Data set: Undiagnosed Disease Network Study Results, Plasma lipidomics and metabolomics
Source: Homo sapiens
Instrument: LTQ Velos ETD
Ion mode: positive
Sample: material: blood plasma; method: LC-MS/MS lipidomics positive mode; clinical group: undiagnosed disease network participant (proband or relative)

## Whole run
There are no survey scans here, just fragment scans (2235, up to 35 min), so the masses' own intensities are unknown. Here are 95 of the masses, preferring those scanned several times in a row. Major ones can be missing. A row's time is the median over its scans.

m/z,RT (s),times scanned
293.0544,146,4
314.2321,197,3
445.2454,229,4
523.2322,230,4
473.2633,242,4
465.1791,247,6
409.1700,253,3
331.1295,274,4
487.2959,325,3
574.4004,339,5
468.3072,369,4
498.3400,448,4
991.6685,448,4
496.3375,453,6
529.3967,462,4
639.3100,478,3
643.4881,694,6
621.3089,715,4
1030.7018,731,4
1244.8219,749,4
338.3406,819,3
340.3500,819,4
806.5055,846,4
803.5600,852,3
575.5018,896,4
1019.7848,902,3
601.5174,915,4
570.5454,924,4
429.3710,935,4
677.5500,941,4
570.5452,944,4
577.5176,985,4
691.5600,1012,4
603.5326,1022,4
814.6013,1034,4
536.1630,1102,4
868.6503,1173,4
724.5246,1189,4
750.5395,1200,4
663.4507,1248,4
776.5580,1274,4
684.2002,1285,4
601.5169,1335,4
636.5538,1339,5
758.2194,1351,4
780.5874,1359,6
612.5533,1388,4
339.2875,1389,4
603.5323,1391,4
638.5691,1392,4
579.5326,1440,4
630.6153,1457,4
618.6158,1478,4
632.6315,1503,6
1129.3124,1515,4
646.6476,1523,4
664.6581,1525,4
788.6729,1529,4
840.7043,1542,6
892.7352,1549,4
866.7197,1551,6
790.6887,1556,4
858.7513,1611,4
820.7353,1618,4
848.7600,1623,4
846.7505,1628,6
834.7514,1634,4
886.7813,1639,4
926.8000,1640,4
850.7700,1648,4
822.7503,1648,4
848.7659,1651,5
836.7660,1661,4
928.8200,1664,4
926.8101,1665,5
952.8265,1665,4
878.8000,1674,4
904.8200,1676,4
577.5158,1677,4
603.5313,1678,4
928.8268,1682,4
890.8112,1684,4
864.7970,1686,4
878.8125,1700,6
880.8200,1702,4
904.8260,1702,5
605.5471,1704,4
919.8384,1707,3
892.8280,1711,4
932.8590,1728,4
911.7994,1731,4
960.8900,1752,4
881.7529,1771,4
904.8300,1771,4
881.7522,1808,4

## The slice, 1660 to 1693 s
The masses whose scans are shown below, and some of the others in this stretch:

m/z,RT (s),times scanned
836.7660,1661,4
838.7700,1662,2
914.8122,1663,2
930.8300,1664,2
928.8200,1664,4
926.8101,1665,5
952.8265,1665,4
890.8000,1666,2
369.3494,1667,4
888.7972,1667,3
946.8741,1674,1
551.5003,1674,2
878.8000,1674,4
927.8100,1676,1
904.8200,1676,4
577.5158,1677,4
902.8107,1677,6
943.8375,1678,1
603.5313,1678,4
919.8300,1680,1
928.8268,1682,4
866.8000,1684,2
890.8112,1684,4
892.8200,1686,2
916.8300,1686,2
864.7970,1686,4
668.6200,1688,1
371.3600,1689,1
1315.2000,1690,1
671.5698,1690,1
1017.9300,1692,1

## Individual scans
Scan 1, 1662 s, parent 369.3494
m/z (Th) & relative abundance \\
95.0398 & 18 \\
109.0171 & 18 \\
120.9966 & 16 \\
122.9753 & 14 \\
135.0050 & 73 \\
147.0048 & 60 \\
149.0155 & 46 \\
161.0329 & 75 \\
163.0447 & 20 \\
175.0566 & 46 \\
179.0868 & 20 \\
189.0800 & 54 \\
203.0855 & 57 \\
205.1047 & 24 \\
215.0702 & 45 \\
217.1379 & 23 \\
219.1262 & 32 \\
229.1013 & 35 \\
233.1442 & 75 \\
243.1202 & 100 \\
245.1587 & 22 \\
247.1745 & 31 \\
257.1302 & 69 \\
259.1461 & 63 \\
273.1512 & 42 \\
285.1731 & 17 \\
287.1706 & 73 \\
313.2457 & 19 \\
The ion is C27H45+. This scan alone may not settle the call. Much of the strong signal is not assigned to this ion.

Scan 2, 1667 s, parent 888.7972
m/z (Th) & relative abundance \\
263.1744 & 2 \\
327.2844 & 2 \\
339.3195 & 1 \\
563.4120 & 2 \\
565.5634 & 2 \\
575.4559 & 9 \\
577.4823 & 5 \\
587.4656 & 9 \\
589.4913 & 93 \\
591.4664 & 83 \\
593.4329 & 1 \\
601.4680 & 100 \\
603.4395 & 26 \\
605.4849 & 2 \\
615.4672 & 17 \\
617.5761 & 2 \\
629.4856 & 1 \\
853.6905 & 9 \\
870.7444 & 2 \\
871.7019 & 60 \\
Best ion formula, uncertain: C56H106NO6+. Much of the strong signal is not assigned to this ion.

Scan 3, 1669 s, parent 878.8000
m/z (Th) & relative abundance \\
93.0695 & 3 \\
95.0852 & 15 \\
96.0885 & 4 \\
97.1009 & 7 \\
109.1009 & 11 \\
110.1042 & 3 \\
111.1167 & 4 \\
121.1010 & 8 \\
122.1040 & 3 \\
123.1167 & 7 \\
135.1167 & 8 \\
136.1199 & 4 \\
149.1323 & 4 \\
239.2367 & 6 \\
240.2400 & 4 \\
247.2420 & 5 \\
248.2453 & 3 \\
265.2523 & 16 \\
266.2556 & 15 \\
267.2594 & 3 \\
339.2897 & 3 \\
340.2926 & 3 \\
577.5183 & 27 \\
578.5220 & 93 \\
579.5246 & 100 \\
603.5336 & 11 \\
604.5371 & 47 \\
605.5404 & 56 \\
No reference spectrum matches. No confident formula. Fragments with one fitting formula: 135.1167 C10H15+, 123.1167 C9H15+, 121.1010 C9H13+, 109.1009 C8H13+, 97.1009 C7H13+, 95.0852 C7H11+.

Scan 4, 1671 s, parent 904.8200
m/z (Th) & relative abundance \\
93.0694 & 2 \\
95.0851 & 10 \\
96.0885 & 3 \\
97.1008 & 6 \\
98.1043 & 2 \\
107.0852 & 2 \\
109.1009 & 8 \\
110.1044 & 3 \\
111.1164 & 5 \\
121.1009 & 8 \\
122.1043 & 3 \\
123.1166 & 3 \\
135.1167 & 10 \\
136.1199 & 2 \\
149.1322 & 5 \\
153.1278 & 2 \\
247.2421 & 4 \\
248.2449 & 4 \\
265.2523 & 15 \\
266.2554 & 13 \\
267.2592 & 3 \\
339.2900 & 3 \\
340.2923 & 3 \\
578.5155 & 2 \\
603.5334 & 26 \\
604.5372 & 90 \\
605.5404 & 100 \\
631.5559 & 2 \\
The ion is C57H108NO6+. The selected precursor is its M+2 isotope peak.

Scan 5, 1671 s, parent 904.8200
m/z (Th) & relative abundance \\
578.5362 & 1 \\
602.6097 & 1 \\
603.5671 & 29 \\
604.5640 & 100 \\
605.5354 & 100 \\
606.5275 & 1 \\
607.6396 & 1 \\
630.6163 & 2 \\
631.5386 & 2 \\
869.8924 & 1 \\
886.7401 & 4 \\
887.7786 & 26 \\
Best ion formula, uncertain: C57H108NO6+. The selected precursor is its M+2 isotope peak. Confidence 0.64.

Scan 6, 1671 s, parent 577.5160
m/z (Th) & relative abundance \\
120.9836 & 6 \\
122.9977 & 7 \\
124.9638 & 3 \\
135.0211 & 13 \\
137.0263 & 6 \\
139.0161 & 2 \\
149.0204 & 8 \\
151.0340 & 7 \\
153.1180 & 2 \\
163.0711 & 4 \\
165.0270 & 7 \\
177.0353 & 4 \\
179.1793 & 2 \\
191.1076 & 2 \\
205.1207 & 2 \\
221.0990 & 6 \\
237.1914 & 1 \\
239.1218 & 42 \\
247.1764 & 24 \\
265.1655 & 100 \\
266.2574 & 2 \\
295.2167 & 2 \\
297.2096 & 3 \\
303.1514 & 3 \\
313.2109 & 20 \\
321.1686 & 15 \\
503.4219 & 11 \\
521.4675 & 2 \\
The ion is C37H69O4+. This scan alone may not settle the call. Much of the strong signal is not assigned to this ion.

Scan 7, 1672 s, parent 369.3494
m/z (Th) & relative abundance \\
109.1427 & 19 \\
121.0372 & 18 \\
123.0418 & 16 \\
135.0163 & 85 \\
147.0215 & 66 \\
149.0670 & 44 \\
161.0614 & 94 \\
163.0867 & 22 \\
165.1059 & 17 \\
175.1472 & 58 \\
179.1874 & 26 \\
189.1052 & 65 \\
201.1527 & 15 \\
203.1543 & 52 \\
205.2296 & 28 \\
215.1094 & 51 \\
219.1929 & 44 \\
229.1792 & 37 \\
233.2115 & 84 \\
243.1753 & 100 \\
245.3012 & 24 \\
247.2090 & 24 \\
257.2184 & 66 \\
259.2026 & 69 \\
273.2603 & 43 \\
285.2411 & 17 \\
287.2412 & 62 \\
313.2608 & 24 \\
Best ion formula, uncertain: C27H45+. This scan alone may not settle the call. Much of the strong signal is not assigned to this ion.

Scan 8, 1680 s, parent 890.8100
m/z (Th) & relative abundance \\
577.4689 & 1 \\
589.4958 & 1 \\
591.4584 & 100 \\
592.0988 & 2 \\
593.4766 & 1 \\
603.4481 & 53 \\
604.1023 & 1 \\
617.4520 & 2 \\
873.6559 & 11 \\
Best ion formula, uncertain: C56H108NO6+. Much of the strong signal is not assigned to this ion.

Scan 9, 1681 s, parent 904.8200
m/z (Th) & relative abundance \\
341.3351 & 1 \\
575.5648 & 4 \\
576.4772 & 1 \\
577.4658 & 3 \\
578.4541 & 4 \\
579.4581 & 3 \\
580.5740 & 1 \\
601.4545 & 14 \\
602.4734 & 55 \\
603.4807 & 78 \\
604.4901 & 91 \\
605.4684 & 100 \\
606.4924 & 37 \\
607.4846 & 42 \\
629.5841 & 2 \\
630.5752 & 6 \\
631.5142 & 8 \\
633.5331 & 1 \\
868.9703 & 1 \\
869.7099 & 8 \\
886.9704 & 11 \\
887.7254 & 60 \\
Best ion formula, uncertain: C57H108NO6+. The selected precursor is its M+2 isotope peak.

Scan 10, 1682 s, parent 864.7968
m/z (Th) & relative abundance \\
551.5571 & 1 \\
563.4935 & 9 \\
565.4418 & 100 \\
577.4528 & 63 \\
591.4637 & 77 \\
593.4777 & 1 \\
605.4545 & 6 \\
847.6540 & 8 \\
The ion is C54H106NO6+. This scan alone may not settle the call. Much of the strong signal is not assigned to this ion.

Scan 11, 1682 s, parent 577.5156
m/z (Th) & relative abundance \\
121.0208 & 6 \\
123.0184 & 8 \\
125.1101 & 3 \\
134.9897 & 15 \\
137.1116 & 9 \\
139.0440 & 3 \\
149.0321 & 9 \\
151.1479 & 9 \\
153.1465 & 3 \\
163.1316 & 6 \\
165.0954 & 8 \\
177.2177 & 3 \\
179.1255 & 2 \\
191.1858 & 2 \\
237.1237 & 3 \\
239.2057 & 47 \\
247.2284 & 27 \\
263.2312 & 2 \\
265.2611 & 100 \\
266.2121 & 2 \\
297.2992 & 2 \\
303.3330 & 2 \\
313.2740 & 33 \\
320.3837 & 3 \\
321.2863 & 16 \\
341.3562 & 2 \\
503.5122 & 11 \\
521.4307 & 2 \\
The ion is C37H69O4+. This scan alone may not settle the call.

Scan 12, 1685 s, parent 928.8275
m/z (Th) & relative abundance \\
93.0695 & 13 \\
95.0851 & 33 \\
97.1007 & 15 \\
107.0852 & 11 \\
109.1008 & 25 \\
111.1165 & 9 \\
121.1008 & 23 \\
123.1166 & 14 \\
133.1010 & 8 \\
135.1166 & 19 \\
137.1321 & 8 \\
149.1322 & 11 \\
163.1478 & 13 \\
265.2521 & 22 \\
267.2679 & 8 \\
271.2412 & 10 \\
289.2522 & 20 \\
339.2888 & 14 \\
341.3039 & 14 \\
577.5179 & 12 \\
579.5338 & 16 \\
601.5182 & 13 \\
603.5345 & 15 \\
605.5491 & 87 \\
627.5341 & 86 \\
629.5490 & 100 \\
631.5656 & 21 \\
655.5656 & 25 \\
Lipid: TG 56:4 (C59H106O6, [M+NH4]+).
Assigned peaks:
- 655.5656 C43H75O4+
- 631.5656 C41H75O4+
- 629.5490 C41H73O4+
- 627.5341 C41H71O4+
- 605.5491 C39H73O4+
- 603.5345 C39H71O4+
- 601.5182 C39H69O4+
- 579.5338 C37H71O4+
- 577.5179 C37H69O4+
- 341.3039 C21H41O3+
- 339.2888 C21H39O3+
- 289.2522 C20H33O+
- 271.2412 C20H31+
- 267.2679 C18H35O+
- 265.2521 C18H33O+
- 163.1478 C12H19+
- 149.1322 C11H17+
- 137.1321 C10H17+
- 135.1166 C10H15+
- 133.1010 C10H13+
- 123.1166 C9H15+
- 121.1008 C9H13+
- 111.1165 C8H15+
- 109.1008 C8H13+
- 107.0852 C8H11+
- 97.1007 C7H13+
- 95.0851 C7H11+
- 93.0695 C7H9+

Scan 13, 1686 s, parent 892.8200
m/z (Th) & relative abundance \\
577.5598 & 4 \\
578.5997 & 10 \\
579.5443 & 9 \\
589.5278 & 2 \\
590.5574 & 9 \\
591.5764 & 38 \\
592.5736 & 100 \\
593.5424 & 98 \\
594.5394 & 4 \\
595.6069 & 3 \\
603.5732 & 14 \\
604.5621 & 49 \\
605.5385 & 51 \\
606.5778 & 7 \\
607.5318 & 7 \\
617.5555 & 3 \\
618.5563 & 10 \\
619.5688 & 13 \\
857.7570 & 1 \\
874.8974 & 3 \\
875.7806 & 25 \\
Best ion formula, uncertain: C56H108NO6+. The selected precursor is its M+2 isotope peak.

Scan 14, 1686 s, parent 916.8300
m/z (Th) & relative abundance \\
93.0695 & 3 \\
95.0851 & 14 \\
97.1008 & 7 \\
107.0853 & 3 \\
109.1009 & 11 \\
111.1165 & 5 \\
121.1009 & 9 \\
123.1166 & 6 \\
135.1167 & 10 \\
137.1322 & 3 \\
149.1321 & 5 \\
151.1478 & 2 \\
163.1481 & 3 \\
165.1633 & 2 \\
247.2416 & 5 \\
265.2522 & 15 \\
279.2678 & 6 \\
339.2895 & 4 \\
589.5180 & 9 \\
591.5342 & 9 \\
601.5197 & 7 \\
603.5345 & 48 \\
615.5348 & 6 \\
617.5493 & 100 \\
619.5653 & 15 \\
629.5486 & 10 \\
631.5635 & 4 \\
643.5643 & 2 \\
Level 3: TG 55:3 | C58H106O6 | [M+NH4]+.
Assigned peaks:
- 631.5635 C41H75O4+
- 629.5486 C41H73O4+
- 619.5653 C40H75O4+
- 617.5493 C40H73O4+
- 615.5348 C40H71O4+
- 603.5345 C39H71O4+
- 601.5197 C39H69O4+
- 591.5342 C38H71O4+
- 589.5180 C38H69O4+
- 279.2678 C19H35O+
- 265.2522 C18H33O+
- 247.2416 C18H31+
- 149.1321 C11H17+
- 135.1167 C10H15+
- 123.1166 C9H15+
- 121.1009 C9H13+
- 111.1165 C8H15+
- 109.1009 C8H13+
- 97.1008 C7H13+
- 95.0851 C7H11+

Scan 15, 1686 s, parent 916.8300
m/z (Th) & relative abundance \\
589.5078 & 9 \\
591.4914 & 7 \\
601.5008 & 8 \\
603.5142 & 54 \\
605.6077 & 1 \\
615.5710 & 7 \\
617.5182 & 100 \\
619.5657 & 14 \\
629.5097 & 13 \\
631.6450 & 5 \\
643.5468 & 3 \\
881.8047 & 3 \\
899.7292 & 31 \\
The ion is C58H110NO6+.

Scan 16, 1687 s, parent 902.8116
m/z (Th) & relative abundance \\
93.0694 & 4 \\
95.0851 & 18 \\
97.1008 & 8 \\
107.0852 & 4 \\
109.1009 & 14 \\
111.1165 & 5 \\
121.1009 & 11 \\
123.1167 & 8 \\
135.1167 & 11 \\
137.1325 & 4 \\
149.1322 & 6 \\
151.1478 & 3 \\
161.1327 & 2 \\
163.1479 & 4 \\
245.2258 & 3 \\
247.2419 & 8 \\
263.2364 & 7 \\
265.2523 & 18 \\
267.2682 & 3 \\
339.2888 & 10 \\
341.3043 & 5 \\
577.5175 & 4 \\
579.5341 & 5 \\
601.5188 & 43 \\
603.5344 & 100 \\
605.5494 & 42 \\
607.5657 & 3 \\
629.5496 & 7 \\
Level 3: TG 54:3 | C57H104O6 | [M+NH4]+.
Assigned peaks:
- 629.5496 C41H73O4+
- 605.5494 C39H73O4+
- 603.5344 C39H71O4+
- 601.5188 C39H69O4+
- 579.5341 C37H71O4+
- 341.3043 C21H41O3+
- 339.2888 C21H39O3+
- 265.2523 C18H33O+
- 263.2364 C18H31O+
- 247.2419 C18H31+
- 163.1479 C12H19+
- 149.1322 C11H17+
- 135.1167 C10H15+
- 123.1167 C9H15+
- 121.1009 C9H13+
- 111.1165 C8H15+
- 109.1009 C8H13+
- 97.1008 C7H13+
- 95.0851 C7H11+
- 93.0694 C7H9+

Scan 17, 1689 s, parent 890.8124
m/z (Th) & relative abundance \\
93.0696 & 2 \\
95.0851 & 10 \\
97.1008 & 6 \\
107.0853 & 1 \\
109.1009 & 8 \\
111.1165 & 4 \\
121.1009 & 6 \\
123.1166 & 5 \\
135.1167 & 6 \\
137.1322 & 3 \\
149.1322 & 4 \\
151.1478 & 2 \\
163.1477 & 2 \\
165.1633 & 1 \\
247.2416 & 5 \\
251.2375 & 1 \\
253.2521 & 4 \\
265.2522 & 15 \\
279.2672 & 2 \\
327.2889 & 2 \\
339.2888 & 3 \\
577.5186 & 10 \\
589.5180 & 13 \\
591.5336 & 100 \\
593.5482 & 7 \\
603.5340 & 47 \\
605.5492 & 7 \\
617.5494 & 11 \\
[M+NH4]+ of TG 53:2, C56H104O6 (rule-based lipid annotation).
Assigned peaks:
- 617.5494 C40H73O4+
- 605.5492 C39H73O4+
- 603.5340 C39H71O4+
- 593.5482 C38H73O4+
- 591.5336 C38H71O4+
- 589.5180 C38H69O4+
- 577.5186 C37H69O4+
- 265.2522 C18H33O+
- 247.2416 C18H31+
- 135.1167 C10H15+
- 123.1166 C9H15+
- 121.1009 C9H13+
- 111.1165 C8H15+
- 109.1009 C8H13+
- 97.1008 C7H13+
- 95.0851 C7H11+

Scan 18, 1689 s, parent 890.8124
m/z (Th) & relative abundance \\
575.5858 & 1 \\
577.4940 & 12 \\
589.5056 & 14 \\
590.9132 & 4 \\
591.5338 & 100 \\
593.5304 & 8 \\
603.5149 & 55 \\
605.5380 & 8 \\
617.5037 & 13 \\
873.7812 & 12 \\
Likely formula C56H104O6 ([M+NH4]+, ion C56H108NO6+). Confidence 0.92.
Assigned peaks:
- 591.5338 C38H71O4+
- 589.5056 C37H67NO4+•

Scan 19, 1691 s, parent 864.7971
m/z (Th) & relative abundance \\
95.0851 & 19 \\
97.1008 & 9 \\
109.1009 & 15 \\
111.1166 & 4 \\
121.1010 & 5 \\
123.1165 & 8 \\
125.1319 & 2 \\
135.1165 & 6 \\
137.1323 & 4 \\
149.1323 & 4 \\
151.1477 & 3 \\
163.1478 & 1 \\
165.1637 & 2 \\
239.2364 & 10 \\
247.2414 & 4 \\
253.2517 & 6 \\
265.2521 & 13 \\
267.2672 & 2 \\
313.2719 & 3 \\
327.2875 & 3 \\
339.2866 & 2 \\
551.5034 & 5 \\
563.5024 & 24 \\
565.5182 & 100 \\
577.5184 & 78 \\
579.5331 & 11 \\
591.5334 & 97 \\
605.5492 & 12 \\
[M+NH4]+ of TG 51:1, C54H102O6 (rule-based lipid annotation).
Assigned peaks:
- 605.5492 C39H73O4+
- 591.5334 C38H71O4+
- 579.5331 C37H71O4+
- 577.5184 C37H69O4+
- 565.5182 C36H69O4+
- 563.5024 C36H67O4+
- 551.5034 C35H67O4+
- 265.2521 C18H33O+
- 253.2517 C17H33O+
- 239.2364 C16H31O+
- 137.1323 C10H17+
- 135.1165 C10H15+
- 123.1165 C9H15+
- 121.1010 C9H13+
- 111.1166 C8H15+
- 109.1009 C8H13+
- 97.1008 C7H13+
- 95.0851 C7H11+

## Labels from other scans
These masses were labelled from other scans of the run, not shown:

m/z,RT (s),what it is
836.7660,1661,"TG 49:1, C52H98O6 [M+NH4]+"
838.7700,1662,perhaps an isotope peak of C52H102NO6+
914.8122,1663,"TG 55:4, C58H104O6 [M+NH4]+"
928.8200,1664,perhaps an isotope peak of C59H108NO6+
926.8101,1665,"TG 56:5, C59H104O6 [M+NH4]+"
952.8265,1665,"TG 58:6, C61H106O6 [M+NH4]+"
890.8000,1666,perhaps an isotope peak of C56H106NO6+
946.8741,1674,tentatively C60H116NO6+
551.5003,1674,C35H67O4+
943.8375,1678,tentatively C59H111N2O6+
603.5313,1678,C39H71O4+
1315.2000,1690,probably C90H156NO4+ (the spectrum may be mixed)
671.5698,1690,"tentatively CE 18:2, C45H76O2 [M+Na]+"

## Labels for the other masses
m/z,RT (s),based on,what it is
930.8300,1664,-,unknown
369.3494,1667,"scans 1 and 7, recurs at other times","probably C27H45+ (the spectrum may be mixed) (perhaps background, or a peak's tail)"
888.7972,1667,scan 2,tentatively C56H106NO6+ (the spectrum may be mixed)
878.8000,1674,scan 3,unknown
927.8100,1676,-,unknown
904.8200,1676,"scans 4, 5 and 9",perhaps an isotope peak of C57H108NO6+
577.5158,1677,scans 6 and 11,probably C37H69O4+ (the spectrum may be mixed)
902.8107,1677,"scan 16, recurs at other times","TG 54:3, C57H104O6 [M+NH4]+ (perhaps background, or a peak's tail)"
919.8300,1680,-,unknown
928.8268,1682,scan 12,"TG 56:4, C59H106O6 [M+NH4]+"
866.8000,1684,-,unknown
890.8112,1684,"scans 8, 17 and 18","TG 53:2, C56H104O6 [M+NH4]+"
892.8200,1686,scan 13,perhaps an isotope peak of C56H108NO6+
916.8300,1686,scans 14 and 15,"TG 55:3, C58H106O6 [M+NH4]+"
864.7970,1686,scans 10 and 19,"TG 51:1, C54H102O6 [M+NH4]+"
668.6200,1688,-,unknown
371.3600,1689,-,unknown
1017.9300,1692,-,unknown